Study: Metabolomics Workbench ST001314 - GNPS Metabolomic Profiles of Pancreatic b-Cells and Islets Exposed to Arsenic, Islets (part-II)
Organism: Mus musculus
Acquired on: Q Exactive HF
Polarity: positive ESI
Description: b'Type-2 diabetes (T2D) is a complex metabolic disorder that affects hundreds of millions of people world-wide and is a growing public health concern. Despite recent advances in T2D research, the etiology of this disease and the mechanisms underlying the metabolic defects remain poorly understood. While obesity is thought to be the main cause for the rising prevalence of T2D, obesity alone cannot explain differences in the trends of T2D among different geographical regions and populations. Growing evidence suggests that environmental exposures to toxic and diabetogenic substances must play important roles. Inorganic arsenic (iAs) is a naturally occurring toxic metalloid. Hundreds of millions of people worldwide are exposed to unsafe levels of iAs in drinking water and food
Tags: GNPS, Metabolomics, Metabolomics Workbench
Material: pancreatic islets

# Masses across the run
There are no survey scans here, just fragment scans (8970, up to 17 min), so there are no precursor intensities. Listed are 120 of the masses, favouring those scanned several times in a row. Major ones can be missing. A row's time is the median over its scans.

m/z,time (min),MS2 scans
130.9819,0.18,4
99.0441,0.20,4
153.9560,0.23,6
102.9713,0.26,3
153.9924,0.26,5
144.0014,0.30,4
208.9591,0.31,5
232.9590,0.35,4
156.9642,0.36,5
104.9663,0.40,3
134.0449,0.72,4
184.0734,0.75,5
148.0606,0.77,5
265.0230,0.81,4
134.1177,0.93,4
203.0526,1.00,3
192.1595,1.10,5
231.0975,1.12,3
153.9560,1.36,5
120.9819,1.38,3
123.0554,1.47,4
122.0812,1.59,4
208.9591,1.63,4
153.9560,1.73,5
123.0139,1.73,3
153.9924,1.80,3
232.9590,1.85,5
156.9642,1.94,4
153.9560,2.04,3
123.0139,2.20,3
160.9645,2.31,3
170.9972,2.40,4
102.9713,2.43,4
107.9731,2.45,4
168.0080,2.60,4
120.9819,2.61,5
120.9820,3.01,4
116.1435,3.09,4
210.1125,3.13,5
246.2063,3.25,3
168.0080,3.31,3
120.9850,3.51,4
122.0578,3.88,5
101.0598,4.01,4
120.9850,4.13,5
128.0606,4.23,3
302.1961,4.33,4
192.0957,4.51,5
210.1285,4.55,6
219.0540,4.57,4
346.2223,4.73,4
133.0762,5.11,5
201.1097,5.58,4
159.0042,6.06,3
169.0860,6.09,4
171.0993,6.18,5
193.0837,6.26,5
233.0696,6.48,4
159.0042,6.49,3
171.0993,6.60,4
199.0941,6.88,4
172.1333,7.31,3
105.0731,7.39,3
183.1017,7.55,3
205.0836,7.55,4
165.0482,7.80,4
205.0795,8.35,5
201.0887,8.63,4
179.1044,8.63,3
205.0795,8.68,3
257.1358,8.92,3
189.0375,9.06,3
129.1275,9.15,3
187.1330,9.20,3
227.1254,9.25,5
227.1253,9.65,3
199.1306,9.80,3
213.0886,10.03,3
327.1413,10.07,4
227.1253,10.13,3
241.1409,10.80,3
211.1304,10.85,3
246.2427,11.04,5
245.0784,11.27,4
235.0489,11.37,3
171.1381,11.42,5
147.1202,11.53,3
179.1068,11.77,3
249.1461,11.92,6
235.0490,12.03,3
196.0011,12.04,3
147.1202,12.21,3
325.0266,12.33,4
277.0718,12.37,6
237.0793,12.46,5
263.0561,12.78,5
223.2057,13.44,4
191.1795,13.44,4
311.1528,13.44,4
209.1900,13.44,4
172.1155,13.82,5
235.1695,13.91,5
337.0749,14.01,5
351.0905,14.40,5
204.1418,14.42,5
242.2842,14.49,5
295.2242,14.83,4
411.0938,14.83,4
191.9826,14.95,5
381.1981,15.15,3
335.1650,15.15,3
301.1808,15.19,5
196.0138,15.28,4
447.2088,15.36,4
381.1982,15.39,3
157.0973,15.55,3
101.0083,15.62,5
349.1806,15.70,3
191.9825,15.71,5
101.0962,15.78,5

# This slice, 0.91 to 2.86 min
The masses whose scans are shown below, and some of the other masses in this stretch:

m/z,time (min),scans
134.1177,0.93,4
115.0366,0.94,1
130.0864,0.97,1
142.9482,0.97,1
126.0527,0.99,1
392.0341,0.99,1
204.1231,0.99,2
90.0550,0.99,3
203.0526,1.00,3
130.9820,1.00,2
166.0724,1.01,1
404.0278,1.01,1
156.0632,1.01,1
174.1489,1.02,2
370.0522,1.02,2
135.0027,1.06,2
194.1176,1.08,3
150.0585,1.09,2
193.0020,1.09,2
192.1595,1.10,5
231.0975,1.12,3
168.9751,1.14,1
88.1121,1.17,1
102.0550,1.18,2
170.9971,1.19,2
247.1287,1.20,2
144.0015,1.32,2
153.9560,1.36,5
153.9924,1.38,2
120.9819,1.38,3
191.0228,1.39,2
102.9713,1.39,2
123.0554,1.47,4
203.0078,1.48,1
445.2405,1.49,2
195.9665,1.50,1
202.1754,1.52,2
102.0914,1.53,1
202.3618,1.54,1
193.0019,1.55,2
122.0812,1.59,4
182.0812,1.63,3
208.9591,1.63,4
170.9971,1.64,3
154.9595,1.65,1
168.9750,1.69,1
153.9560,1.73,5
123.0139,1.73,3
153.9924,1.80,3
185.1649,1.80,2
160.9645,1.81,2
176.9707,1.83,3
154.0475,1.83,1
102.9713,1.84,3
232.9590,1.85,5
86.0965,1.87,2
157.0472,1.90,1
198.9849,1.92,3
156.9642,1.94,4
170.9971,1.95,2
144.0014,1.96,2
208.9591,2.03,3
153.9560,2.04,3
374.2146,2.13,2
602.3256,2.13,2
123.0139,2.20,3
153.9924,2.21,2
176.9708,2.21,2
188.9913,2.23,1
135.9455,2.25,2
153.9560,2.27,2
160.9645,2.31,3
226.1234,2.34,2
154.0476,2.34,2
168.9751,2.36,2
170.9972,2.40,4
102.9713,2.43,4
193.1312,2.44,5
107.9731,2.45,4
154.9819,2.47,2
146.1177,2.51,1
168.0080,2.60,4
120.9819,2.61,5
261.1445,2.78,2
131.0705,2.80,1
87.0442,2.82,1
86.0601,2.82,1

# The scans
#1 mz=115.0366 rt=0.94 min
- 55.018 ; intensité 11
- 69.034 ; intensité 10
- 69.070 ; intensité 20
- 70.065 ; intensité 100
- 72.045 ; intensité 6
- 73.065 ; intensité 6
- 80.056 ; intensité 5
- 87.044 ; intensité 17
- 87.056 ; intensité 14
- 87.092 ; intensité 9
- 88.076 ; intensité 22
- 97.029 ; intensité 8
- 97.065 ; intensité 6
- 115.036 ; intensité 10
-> No confident formula. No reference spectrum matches.

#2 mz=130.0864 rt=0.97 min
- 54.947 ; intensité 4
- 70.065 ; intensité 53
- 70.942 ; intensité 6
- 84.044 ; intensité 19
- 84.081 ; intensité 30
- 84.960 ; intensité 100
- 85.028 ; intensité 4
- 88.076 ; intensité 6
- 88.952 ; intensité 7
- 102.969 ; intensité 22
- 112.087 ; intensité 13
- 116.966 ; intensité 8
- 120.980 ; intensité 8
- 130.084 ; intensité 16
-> C6H12NO2+; most likely C6H11NO2 as [M+H]+. No structure assigned.

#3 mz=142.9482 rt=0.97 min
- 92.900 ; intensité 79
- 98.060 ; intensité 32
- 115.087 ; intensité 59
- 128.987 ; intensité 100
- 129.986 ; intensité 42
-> Likely inorganic or metal-containing ion. Estimated probability 0.65.

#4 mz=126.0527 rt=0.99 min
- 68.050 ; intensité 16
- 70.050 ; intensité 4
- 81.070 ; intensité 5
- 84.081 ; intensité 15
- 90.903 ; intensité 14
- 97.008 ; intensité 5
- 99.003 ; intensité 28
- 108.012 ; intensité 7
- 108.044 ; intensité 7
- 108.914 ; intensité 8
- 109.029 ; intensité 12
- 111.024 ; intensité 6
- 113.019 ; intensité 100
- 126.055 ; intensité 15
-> The ion is C4H9NNaO2+. Another ion of the same compound would help confirm this. Much of the strong signal is not assigned to this ion.

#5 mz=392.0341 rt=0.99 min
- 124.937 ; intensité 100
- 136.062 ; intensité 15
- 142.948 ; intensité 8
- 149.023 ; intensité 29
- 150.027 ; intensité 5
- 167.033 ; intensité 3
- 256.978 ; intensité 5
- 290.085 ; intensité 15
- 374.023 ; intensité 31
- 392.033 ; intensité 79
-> Neutral losses: H2O to 374.023. No confident formula. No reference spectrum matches.

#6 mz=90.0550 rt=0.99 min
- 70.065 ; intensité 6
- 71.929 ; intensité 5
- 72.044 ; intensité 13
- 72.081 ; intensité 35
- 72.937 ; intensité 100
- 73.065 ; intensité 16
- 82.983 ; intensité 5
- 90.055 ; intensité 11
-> C3H8NO2+; most likely C3H7NO2 as [M+H]+. No structure assigned. Much of the strong signal is not assigned to this ion.

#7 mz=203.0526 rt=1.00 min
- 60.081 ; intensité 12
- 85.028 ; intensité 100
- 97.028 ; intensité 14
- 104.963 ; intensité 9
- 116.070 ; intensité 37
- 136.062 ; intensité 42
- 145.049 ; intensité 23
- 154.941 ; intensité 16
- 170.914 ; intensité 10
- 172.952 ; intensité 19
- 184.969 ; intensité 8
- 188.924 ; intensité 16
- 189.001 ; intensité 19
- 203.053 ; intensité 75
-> The ion is C6H12NaO6+. A better scan would help confirm this.

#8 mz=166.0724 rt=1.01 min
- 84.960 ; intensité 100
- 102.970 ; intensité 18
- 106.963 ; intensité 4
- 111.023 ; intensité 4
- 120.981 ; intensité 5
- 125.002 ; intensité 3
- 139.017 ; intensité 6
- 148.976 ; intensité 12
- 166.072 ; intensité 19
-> Tentative composition C6H8N5O+. The call may need more than this one scan. Much of the strong signal is not assigned to this ion.

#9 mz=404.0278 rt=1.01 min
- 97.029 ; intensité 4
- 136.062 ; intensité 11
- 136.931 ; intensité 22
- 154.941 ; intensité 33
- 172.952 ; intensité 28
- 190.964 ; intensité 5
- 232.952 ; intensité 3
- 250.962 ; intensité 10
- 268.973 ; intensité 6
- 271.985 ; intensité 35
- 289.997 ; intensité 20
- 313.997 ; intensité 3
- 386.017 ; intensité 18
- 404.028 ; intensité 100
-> Likely inorganic or metal-containing ion. Estimated probability 0.80.

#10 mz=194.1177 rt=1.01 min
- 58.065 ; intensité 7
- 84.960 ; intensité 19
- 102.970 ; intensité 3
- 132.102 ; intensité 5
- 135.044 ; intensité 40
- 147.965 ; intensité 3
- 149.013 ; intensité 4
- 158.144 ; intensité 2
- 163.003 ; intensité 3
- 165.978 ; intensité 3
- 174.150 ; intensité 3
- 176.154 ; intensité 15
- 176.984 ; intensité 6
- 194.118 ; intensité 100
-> C11H16NO2+; most likely C11H15NO2 as [M+H]+. No structure assigned.

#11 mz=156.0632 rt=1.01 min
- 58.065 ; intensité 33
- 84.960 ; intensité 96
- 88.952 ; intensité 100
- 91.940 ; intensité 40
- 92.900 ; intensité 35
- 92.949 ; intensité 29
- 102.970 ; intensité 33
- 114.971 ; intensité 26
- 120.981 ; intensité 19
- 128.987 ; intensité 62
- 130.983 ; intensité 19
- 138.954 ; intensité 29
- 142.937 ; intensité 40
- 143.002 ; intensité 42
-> Tentative composition C5H11NNaO3+. Another ion of the same compound would help confirm this. Much of the strong signal is not assigned to this ion.

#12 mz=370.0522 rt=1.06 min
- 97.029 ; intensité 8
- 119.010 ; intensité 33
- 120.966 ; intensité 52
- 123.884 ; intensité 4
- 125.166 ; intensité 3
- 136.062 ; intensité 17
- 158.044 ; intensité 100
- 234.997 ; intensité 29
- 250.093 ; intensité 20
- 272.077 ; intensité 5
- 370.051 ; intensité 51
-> [M+Na]+, C10H14N5O7P, Nc1ncnc2c1ncn2C1OC(COP(=O)(O)O)C(O)C1O, adenosine 5'-monophosphate [level 2]. Belongs to Nucleosides, nucleotides, and analogues > Purine nucleotides.
Peak formulas, by exact mass:
  97.029 = C5H5O2+
  119.010 = C5H4NaO2+
  136.062 = C5H6N5+ protonated adenine
  158.044 = C5H5N5Na+
  370.051 = C10H14N5NaO7P+ (precursor)

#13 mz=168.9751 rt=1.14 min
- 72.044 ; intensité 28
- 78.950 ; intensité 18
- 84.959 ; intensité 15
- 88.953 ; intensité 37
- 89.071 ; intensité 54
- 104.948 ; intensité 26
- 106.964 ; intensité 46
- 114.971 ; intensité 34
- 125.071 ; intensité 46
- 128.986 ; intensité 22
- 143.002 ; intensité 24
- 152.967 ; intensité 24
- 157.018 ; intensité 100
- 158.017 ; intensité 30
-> Likely inorganic or metal-containing ion. Estimated probability 0.80.

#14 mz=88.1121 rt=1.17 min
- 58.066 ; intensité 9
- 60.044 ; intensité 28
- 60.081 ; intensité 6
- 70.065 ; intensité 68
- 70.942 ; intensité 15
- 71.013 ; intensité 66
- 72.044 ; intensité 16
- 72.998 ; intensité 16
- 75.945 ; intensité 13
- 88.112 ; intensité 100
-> C5H14N+; most likely C5H13N as [M+H]+. No structure assigned.

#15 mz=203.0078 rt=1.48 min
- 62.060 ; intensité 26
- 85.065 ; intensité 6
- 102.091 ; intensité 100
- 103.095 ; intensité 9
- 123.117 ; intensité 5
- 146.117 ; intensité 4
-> No confident formula. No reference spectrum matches.

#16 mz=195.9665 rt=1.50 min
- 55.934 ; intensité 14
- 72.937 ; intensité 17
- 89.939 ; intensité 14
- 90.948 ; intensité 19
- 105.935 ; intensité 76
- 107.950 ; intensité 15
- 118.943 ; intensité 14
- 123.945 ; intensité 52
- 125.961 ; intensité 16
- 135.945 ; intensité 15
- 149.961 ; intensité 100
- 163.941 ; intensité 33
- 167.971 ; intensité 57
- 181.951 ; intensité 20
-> Likely inorganic or metal-containing ion. Estimated probability 0.80.

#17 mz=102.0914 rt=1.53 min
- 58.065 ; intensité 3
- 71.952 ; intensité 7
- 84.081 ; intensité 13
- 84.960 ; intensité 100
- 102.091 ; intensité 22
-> Tentative composition C5H12NO+. Much of the strong signal is not assigned to this ion.

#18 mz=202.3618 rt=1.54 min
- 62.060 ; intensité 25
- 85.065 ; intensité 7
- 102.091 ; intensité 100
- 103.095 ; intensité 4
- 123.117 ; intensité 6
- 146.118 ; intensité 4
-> No confident formula. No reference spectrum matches.

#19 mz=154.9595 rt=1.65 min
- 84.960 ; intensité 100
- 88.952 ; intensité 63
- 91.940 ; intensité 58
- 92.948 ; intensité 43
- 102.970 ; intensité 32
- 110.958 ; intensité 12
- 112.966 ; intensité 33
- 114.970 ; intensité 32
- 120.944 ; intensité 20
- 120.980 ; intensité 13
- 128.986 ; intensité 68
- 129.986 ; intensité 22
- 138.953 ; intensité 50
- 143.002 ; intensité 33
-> Likely inorganic or metal-containing ion. Estimated probability 0.80.

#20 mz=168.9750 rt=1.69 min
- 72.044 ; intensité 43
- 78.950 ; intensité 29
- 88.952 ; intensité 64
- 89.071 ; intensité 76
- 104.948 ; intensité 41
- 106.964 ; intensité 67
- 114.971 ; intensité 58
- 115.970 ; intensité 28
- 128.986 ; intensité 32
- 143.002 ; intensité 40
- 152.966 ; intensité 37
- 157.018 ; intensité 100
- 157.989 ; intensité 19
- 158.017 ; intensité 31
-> Likely inorganic or metal-containing ion. Estimated probability 0.80.

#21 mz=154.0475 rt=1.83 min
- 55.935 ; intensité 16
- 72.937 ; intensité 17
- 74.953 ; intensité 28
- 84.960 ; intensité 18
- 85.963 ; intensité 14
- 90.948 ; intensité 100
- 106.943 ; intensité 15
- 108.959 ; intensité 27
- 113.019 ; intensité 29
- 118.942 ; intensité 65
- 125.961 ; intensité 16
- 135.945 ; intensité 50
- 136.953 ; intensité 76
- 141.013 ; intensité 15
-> Likely inorganic or metal-containing ion. Estimated probability 0.80.

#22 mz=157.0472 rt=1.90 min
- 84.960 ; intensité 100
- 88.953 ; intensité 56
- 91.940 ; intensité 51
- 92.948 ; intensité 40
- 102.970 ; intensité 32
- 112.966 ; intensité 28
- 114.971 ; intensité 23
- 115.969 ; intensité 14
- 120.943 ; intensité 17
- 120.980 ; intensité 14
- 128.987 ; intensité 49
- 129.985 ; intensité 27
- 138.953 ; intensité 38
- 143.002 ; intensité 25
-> No confident formula. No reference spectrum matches.

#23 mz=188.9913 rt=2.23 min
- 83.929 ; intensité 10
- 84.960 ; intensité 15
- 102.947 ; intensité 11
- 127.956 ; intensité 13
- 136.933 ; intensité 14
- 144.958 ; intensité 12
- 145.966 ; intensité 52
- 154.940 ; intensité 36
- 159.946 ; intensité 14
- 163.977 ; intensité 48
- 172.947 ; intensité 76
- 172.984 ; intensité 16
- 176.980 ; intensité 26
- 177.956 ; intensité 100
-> Likely inorganic or metal-containing ion. Estimated probability 0.80.

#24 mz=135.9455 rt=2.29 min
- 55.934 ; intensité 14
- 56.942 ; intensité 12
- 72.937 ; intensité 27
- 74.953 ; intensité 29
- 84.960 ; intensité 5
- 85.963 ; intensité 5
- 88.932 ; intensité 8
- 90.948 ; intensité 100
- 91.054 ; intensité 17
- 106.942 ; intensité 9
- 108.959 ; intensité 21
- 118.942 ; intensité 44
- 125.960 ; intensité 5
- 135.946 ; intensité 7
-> Likely inorganic or metal-containing ion. Estimated probability 0.80.

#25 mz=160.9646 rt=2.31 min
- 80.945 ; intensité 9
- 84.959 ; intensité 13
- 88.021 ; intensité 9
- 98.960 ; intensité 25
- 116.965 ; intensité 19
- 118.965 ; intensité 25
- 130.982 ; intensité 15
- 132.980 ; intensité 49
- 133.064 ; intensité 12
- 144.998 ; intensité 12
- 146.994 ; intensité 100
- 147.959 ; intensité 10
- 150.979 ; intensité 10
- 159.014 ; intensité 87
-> Likely inorganic or metal-containing ion. Estimated probability 0.80.

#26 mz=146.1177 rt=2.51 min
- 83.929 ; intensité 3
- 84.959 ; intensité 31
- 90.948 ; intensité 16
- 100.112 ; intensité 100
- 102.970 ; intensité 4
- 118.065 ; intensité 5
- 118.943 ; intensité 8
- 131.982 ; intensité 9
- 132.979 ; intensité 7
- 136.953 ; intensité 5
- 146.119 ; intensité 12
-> The ion is C7H16NO2+. Estimated probability 0.95. Class: Carboxylic acids and derivatives. A better scan would help confirm this.
Peak formulas, by exact mass:
  100.112 = C6H14N+ loss of CH2O2
  146.119 = C7H16NO2+ (precursor)

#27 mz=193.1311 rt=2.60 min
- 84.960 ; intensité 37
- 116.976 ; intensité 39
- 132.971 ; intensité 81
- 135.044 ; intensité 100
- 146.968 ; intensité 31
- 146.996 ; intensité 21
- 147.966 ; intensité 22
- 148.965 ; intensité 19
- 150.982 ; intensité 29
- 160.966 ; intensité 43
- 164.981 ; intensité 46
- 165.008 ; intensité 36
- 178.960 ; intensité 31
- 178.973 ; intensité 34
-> No confident formula. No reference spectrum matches.

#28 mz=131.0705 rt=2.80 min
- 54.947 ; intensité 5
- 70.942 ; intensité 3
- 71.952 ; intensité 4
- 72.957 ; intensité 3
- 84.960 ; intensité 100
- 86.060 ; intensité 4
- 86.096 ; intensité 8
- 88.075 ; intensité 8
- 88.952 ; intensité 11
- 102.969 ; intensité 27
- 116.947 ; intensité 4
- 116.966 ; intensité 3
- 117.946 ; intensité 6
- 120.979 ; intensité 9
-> No confident formula. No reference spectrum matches.

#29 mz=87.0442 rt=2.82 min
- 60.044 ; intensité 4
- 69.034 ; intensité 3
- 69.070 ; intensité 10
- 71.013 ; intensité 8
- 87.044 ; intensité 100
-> C4H7O2+; most likely C4H6O2 as [M+H]+. No structure assigned.

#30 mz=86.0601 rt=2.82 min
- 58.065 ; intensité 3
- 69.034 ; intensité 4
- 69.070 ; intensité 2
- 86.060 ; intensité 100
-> C4H8NO+; most likely C4H7NO as [M+H]+. No structure assigned. Estimated probability 0.89.
Chance of each structure:
  2-Pyrrolidinone, OC1=NCCC1 as [M+H]+ (27%)
  gamma-Aminobutyric acid, NCCCC(=O)O as [M+H-H2O]+ (3%)
  none of these (70%)
Peak formulas, by exact mass:
  58.065 = C3H8N+ loss of CO
  69.034 = C4H5O+ loss of NH3
  86.060 = C4H8NO+ (precursor)

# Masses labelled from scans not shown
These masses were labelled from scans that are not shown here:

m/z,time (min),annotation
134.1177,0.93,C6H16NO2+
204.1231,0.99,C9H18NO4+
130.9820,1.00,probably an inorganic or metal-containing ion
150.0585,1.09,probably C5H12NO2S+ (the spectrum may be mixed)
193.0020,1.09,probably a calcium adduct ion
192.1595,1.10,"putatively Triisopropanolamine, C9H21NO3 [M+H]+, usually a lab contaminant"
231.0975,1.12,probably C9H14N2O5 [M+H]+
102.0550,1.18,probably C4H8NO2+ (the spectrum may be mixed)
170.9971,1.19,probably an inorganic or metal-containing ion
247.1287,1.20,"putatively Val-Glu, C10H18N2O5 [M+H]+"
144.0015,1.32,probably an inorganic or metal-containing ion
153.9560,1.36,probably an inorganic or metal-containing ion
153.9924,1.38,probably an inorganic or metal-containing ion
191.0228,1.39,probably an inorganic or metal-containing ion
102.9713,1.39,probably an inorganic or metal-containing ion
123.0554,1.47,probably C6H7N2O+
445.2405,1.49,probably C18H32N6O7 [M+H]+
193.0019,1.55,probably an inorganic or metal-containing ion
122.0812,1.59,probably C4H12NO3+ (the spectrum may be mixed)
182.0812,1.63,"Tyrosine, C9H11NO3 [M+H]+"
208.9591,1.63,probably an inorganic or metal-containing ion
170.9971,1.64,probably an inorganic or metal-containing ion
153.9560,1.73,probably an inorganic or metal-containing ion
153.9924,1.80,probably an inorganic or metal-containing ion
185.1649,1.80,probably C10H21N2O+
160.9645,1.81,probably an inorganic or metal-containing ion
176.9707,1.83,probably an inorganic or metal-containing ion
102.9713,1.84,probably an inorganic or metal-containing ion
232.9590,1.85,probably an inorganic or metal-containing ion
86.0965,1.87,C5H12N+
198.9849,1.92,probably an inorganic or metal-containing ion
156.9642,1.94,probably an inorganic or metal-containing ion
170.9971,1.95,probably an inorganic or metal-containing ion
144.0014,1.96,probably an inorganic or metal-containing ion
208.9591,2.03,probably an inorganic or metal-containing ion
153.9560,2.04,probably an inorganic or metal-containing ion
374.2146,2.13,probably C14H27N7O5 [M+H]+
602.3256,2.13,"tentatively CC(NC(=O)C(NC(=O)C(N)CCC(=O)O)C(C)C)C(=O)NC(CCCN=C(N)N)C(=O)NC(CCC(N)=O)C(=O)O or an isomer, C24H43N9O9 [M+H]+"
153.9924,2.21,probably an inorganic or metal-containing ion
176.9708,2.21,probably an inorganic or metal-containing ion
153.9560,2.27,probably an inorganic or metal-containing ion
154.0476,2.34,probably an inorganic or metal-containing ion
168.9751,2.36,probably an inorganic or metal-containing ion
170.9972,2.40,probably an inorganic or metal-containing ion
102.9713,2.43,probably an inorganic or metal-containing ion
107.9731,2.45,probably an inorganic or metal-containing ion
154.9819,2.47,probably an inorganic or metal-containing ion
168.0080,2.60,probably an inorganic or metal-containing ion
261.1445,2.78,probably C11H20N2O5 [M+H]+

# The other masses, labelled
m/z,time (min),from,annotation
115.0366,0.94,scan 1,unassigned
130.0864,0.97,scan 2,probably C6H11NO2 [M+H]+
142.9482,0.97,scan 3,probably an inorganic or metal-containing ion
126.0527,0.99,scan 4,probably C4H9NNaO2+ (the spectrum may be mixed)
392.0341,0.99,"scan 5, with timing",probably [M+2Na-H]+ of the molecule that gives 370.0522 (putatively adenosine 5'-monophosphate)
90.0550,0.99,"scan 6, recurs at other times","probably C3H7NO2 [M+H]+ (the spectrum may be mixed) (perhaps background, or a peak's tail)"
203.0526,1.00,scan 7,probably C6H12NaO6+
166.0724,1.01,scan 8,tentatively C6H8N5O+ (the spectrum may be mixed)
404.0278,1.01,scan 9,probably an inorganic or metal-containing ion
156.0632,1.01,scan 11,tentatively C5H11NNaO3+ (the spectrum may be mixed)
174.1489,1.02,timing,"probably [M+H-H2O]+ of the molecule that gives 192.1595 (putatively Triisopropanolamine), usually a lab contaminant"
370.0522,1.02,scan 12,"putatively adenosine 5'-monophosphate, C10H14N5O7P [M+Na]+"
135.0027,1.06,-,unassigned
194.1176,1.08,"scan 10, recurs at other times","probably C11H15NO2 [M+H]+ (perhaps background, or a peak's tail)"
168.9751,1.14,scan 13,probably an inorganic or metal-containing ion
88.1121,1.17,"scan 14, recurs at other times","probably C5H13N [M+H]+ (perhaps background, or a peak's tail)"
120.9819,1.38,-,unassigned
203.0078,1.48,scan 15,unassigned
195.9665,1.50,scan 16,probably an inorganic or metal-containing ion
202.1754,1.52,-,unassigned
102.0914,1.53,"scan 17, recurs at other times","tentatively C5H12NO+ (the spectrum may be mixed) (perhaps background, or a peak's tail)"
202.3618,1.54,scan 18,unassigned
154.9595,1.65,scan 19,probably an inorganic or metal-containing ion
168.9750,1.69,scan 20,probably an inorganic or metal-containing ion
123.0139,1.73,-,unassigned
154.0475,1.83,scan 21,probably an inorganic or metal-containing ion
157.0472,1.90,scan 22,unassigned
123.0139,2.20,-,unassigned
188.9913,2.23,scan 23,probably an inorganic or metal-containing ion
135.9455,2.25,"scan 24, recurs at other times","probably an inorganic or metal-containing ion (perhaps background, or a peak's tail)"
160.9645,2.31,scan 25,probably an inorganic or metal-containing ion
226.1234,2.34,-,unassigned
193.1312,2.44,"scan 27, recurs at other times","unassigned (perhaps background, or a peak's tail)"
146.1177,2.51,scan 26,probably C7H16NO2+
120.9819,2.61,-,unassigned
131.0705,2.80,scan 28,unassigned
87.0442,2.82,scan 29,probably C4H6O2 [M+H]+
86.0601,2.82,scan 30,probably C4H7NO [M+H]+

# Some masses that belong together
- At 1.02 min, 2 masses probably come from one molecule, putatively adenosine 5'-monophosphate (C10H14N5O7P): 370.0522 [M+Na]+ and 392.0341 [M+2Na-H]+.
- At 1.10 min, 2 masses probably come from one molecule, putatively Triisopropanolamine (C9H21NO3), usually a lab contaminant: 192.1595 [M+H]+ and 174.1489 [M+H-H2O]+.